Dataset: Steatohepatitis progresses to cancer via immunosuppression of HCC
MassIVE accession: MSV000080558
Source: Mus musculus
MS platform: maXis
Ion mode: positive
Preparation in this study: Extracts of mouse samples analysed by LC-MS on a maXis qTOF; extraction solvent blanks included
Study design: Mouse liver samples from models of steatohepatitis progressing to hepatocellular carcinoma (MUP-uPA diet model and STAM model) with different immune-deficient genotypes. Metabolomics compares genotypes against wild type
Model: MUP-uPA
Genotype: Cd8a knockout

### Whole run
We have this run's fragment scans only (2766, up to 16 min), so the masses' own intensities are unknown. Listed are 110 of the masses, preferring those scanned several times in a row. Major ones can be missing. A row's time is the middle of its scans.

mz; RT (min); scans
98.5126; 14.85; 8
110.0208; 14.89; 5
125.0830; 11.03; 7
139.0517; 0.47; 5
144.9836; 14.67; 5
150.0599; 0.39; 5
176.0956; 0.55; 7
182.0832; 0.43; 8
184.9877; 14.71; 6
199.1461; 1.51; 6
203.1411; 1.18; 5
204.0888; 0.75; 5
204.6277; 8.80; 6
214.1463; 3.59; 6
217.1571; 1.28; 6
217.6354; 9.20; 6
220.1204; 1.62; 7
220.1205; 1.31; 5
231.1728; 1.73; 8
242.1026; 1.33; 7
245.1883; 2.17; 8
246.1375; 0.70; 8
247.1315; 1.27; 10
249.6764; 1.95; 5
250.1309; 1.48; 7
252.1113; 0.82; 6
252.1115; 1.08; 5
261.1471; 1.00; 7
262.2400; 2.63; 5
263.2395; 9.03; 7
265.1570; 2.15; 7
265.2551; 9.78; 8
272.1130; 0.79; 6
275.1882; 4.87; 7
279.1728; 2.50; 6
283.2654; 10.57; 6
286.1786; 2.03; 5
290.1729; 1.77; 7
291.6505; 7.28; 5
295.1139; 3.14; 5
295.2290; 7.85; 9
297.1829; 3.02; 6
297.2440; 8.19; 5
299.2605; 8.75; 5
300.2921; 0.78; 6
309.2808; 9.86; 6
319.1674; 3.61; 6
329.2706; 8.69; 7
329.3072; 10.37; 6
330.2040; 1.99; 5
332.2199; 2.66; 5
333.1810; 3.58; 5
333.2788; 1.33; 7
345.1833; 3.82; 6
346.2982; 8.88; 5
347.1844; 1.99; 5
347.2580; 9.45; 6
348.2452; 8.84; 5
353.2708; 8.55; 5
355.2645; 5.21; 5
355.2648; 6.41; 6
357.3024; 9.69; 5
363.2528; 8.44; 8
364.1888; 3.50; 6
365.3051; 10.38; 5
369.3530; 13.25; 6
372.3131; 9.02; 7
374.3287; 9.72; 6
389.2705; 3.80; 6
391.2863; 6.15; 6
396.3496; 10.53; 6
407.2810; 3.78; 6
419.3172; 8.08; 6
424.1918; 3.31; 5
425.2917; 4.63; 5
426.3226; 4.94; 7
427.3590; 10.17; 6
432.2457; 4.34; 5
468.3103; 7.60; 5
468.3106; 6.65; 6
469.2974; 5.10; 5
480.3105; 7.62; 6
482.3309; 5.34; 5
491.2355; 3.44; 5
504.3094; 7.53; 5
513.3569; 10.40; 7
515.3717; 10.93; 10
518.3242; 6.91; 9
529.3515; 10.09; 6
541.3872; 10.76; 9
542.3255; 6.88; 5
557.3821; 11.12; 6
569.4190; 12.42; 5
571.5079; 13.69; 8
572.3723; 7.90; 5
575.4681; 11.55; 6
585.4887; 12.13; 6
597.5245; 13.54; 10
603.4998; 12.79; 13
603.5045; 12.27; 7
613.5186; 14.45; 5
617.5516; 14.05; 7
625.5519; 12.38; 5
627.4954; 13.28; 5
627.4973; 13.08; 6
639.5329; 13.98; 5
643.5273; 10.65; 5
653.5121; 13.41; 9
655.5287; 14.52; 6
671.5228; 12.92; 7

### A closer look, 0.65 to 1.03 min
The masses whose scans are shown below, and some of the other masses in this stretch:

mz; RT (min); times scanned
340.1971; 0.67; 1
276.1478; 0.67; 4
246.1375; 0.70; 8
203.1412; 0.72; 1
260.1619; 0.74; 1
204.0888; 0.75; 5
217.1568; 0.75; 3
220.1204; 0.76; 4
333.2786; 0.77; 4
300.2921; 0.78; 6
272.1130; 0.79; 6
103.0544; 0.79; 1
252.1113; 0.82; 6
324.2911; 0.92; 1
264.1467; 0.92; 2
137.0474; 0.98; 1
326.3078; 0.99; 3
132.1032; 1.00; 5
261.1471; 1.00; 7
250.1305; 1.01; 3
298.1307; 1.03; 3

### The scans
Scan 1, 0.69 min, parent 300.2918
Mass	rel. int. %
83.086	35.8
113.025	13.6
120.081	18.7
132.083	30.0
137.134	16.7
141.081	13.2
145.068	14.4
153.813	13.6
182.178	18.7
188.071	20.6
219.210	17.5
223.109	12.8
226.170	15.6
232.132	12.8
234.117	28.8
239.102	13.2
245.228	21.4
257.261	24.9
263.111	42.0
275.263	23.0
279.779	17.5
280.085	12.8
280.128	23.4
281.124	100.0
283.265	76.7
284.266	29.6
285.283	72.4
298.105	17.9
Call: Tentative composition C18H38NO2+. Much of the strong signal is not assigned to this ion.

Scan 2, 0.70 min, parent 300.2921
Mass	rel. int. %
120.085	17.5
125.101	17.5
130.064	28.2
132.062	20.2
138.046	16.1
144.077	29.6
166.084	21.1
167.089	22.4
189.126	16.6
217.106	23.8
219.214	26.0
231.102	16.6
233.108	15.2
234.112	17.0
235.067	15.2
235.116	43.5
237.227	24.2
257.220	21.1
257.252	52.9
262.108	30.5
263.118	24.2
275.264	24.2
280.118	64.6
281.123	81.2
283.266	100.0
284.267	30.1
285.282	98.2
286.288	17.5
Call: Tentative composition C18H38NO2+. Much of the strong signal is not assigned to this ion.

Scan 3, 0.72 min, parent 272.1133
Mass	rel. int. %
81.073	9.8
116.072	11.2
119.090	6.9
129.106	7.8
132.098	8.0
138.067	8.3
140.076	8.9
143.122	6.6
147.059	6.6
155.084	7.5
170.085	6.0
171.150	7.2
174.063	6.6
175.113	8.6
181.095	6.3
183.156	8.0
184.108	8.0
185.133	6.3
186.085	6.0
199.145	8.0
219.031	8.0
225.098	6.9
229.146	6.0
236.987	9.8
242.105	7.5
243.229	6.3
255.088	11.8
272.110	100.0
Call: Tentative composition C10H19NNaO6+. Another ion of the same compound would help confirm this.

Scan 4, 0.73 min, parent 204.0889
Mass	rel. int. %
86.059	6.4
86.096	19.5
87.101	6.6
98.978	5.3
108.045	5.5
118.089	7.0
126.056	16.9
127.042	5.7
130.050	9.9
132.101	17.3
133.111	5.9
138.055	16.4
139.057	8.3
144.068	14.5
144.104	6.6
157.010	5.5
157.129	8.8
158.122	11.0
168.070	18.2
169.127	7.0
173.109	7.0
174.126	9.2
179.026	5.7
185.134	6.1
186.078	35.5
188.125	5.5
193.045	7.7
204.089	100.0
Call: Tentative composition C8H14NO5+.

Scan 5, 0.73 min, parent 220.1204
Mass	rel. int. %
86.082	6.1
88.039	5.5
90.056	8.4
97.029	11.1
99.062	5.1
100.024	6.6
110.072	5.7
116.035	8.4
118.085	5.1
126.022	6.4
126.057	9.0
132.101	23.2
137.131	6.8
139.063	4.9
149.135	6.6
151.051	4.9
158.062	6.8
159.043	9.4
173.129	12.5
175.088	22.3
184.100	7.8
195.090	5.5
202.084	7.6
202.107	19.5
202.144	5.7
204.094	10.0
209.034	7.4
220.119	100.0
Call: Tentative composition C9H18NO5+. A better scan would help confirm this.

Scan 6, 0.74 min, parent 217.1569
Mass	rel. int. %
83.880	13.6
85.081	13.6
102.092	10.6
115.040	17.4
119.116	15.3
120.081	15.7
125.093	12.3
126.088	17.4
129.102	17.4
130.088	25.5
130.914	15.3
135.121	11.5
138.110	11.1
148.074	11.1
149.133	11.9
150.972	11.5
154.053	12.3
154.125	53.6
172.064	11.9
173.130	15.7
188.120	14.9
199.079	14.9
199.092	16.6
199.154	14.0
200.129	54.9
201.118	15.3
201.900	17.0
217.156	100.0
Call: Tentative composition C10H21N2O3+. A better scan would help confirm this.

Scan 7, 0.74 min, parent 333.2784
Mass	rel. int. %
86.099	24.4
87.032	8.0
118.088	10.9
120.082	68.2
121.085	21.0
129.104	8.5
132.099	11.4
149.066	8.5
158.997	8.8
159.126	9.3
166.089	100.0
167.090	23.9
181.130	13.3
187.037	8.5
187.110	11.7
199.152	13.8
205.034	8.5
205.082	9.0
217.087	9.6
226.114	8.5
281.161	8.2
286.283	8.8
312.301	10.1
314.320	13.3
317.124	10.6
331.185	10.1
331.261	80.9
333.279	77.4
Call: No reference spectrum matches. No confident formula. Low-mass fragments fit 118.088 C5H12NO2+, 86.099 C5H12N+. Commonly read as 86.099 (leucine or isoleucine immonium), though other structures fit.

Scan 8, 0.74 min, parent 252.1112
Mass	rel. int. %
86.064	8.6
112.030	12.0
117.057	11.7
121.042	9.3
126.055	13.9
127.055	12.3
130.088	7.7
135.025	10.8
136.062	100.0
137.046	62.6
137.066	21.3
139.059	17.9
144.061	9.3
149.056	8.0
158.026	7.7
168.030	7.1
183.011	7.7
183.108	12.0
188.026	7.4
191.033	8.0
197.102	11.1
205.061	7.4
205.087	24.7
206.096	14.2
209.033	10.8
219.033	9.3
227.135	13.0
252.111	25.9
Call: Likely formula C10H13N5O3 ([M+H]+, ion C10H14N5O3+). A better scan would help confirm this.
Assigned peaks: 117.057 C5H9O3+ (C5H5N5 lost) | 121.042 C6H5N2O+ (C4H9N3O2 lost) | 126.055 C6H8NO2+ (C4H6N4O lost) | 130.088 C6H12NO2+ (C4H2N4O lost) | 136.062 C5H6N5+ (C5H8O3 lost) | 137.046 C5H5N4O+ (C5H9NO2 lost) | 252.111 C10H14N5O3+ precursor
Chance of each structure for C10H13N5O3 [M+H]+: cordycepin, Nc1ncnc2c1ncn2C1OC(CO)CC1O, p=20% | Deoxyadenosine, Nc1ncnc2c1ncn2C1CC(O)C(CO)O1, p=7% | 5'-deoxyadenosine, CC1OC(n2cnc3c(N)ncnc32)C(O)C1O, p=3% | [2-[(6-aminopurin-9-yl)methyl]-1,3-dioxolan-4-yl]methanol, Nc1ncnc2c1ncn2CC1OCC(CO)O1, p=3% | other, p=67%

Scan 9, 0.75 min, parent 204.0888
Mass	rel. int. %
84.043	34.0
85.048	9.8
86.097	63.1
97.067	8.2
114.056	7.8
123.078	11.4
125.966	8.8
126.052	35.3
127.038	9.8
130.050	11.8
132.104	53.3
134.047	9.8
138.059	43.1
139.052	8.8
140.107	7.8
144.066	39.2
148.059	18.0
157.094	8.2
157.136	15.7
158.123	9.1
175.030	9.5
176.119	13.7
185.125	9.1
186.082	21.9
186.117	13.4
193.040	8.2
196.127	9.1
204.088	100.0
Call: Tentative composition C8H14NO5+.

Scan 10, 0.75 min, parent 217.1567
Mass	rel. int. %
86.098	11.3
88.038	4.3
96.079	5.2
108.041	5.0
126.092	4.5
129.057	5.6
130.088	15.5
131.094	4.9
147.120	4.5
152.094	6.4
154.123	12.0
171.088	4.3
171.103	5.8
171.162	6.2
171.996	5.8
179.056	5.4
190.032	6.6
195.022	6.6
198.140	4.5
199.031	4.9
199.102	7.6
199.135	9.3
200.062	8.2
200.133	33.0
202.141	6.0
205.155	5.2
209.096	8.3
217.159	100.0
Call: Tentative composition C10H21N2O3+. A better scan would help confirm this.

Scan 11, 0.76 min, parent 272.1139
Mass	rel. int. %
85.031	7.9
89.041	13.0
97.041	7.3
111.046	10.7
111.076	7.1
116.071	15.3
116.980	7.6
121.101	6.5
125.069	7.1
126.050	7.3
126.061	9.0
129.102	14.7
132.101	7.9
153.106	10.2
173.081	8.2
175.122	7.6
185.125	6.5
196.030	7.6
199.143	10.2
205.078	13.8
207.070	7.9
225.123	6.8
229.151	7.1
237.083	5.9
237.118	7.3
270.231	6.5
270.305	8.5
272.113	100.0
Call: Tentative composition C10H19NNaO6+. Another ion of the same compound would help confirm this.

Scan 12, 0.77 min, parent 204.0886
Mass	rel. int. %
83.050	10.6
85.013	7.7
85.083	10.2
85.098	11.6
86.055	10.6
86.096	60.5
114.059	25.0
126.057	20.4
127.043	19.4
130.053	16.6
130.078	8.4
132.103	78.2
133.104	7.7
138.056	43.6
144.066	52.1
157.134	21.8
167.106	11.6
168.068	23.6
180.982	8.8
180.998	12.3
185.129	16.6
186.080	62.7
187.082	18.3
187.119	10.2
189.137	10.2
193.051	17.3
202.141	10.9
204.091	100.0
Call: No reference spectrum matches. No confident formula. Mass differences fit H2O to 186.080, 2 H2O to 168.068, C2H4O2 to 144.066. Low-mass fragments fit 126.057 C6H8NO2+, 86.096 C5H12N+. Commonly read as 86.096 (leucine or isoleucine immonium), though other structures fit.

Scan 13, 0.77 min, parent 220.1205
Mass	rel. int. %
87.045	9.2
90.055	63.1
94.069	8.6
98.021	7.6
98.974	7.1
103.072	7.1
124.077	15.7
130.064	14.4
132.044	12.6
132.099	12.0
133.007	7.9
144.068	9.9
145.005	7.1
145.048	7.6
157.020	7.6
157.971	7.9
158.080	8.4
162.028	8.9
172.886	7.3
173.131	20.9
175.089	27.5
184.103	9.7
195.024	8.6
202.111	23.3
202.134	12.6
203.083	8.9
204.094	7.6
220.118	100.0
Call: Tentative composition C9H18NO5+.

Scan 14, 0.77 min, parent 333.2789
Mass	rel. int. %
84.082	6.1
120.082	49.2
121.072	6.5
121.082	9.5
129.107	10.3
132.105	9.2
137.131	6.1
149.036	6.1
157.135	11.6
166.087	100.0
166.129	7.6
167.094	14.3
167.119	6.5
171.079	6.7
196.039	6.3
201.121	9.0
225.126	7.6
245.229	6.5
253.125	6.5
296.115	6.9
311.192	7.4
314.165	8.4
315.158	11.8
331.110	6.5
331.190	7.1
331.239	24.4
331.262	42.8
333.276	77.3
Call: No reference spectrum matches. No confident formula. Low-mass fragments fit 132.105 C6H14NO2+, 84.082 C5H10N+.

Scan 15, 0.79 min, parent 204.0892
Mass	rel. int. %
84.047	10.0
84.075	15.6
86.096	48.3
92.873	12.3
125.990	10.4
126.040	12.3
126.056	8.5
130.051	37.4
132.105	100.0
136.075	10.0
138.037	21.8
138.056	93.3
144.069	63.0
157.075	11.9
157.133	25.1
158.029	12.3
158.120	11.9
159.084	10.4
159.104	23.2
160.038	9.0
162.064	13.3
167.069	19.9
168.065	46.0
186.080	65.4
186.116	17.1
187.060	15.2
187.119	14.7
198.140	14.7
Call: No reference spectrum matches. No confident formula. Mass differences fit H2O to 186.080, C2H4O2 to 144.069. Low-mass fragments fit 132.105 C6H14NO2+, 86.096 C5H12N+, 84.047 C4H6NO+. Commonly read as 86.096 (leucine or isoleucine immonium), though other structures fit.

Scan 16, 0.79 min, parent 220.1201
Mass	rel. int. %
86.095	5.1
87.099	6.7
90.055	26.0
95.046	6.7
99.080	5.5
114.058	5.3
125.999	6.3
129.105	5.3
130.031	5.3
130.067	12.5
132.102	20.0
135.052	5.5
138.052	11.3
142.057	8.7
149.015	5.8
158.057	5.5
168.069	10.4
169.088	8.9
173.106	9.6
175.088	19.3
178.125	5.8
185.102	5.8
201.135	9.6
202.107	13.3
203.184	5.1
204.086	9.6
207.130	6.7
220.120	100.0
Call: Tentative composition C9H18NO5+. A better scan would help confirm this.
Assigned peaks: 90.055 C3H8NO2+ (C6H10O3 lost) | 99.080 C6H11O+ (C3H7NO4 lost) | 114.058 C5H8NO2+ (C4H10O3 lost) | 130.067 C9H8N+ | 132.102 C6H14NO2+ (C3H4O3 lost) | 168.069 C8H10NO3+ | 202.107 C9H16NO4+ (H2O lost) | 220.120 C9H18NO5+ precursor
Chance of each structure for C9H17NO5 [M+H]+: pantothenic acid, CC(C)(CO)C(O)C(=O)NCCC(=O)O, p=19% | 2-[(2,4-dihydroxy-3,3-dimethylbutanoyl)amino]propanoic acid, CC(NC(=O)C(O)C(C)(C)CO)C(=O)O, p=3% | other, p=78%

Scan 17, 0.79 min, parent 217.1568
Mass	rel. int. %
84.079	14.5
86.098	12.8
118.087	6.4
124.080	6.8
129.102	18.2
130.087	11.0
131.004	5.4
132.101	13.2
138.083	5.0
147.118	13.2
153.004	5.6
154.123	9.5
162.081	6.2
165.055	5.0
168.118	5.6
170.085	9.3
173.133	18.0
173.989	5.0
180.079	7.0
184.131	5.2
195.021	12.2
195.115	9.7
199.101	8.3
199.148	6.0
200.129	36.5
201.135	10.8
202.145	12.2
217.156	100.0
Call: Tentative composition C10H21N2O3+.

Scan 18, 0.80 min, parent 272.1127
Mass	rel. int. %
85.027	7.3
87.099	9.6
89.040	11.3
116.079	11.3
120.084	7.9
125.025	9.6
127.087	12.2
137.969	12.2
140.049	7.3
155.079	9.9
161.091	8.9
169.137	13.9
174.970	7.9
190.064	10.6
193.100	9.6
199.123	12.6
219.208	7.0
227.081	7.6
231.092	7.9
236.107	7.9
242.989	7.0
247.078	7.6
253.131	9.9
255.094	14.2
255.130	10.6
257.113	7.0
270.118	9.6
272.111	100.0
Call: Tentative composition C10H19NNaO6+. Another ion of the same compound would help confirm this.

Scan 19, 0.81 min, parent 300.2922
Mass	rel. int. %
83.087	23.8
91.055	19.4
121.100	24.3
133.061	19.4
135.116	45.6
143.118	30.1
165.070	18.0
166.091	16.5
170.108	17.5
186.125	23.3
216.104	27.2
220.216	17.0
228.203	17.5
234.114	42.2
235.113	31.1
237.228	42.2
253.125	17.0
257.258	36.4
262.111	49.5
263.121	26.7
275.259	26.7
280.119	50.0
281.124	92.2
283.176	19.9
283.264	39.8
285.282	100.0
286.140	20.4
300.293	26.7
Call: Tentative composition C18H38NO2+. Much of the strong signal is not assigned to this ion.

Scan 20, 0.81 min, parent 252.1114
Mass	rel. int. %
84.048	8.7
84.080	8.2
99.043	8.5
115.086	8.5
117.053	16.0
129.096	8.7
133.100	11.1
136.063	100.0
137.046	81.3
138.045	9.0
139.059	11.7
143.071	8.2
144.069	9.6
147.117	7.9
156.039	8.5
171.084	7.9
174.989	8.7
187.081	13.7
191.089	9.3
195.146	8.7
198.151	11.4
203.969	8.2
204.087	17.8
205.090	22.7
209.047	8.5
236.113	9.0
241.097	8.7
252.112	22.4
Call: Likely formula C10H13N5O3 ([M+H]+, ion C10H14N5O3+). A better scan would help confirm this.
Assigned peaks: 84.080 C5H10N+ (C5H4N4O3 lost) | 136.063 C5H6N5+ (C5H8O3 lost) | 137.046 C5H5N4O+ (C5H9NO2 lost) | 143.071 C7H11O3+ (C3H3N5 lost) | 204.087 C9H10N5O+ (CH4O2 lost) | 252.112 C10H14N5O3+ precursor
Chance of each structure for C10H13N5O3 [M+H]+: cordycepin, Nc1ncnc2c1ncn2C1OC(CO)CC1O, p=20% | Deoxyadenosine, Nc1ncnc2c1ncn2C1CC(O)C(CO)O1, p=7% | 5'-deoxyadenosine, CC1OC(n2cnc3c(N)ncnc32)C(O)C1O, p=3% | [2-[(6-aminopurin-9-yl)methyl]-1,3-dioxolan-4-yl]methanol, Nc1ncnc2c1ncn2CC1OCC(CO)O1, p=3% | other, p=67%

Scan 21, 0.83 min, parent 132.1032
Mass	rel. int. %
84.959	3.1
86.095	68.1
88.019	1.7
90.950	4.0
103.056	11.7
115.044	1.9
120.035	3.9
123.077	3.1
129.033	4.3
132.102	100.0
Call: Tentatively Leucine, CC(C)CC(N)C(=O)O or a related isomer (C6H13NO2, [M+H]+).
Assigned peaks: 86.095 C5H12N+ (CH2O2 lost) | 132.102 C6H14NO2+ precursor
Chance of each structure for C6H13NO2 [M+H]+: Leucine, CC(C)CC(N)C(=O)O, p=30% | Isoleucine, CCC(C)C(N)C(=O)O, p=5% | other, p=65%

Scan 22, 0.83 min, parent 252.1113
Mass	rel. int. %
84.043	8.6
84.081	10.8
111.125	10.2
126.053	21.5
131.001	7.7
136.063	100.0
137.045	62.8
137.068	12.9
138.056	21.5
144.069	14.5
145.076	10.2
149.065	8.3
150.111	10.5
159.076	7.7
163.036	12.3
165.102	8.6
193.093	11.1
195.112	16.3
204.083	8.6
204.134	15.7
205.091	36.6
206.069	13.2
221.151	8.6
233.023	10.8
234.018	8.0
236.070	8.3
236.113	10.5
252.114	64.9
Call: Likely formula C10H13N5O3 ([M+H]+, ion C10H14N5O3+). A better scan would help confirm this.
Assigned peaks: 84.081 C5H10N+ (C5H4N4O3 lost) | 136.063 C5H6N5+ (C5H8O3 lost) | 137.045 C5H5N4O+ (C5H9NO2 lost) | 138.056 C7H8NO2+ (C3H6N4O lost) | 145.076 C9H9N2+ (CH5N3O3 lost) | 206.069 C8H8N5O2+ (C2H6O lost) | 252.114 C10H14N5O3+ precursor
Chance of each structure for C10H13N5O3 [M+H]+: cordycepin, Nc1ncnc2c1ncn2C1OC(CO)CC1O, p=11% | Oxetanocin A, Nc1ncnc2c1ncn2C1OC(CO)C1CO, p=7% | 5'-deoxyadenosine, CC1OC(n2cnc3c(N)ncnc32)C(O)C1O, p=6% | Nc1ncnc2c1ncn2C1OCC(CO)C1O, p=3% | other, p=73%

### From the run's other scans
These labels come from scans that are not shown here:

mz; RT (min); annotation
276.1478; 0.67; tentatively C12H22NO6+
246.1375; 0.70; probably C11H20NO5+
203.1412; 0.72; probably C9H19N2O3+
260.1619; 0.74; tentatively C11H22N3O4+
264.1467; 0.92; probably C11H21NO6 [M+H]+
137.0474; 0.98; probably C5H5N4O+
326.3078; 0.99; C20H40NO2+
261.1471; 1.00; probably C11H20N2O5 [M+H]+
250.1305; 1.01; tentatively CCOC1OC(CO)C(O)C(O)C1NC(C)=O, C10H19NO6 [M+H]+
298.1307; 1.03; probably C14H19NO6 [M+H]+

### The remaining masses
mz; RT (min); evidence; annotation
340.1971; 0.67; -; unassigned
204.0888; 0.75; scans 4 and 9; tentatively C8H14NO5+
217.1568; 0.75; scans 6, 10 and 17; tentatively C10H21N2O3+
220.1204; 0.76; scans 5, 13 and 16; tentatively C9H18NO5+
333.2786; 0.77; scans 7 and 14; unassigned
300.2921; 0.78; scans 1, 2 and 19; tentatively C18H38NO2+ (the spectrum may be mixed)
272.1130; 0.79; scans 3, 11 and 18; tentatively C10H19NNaO6+
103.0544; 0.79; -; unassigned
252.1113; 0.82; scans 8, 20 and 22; probably C10H13N5O3 [M+H]+
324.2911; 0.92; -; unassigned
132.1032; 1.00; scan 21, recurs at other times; tentatively Leucine or an isomer, C6H13NO2 [M+H]+ (perhaps background, or a peak's tail)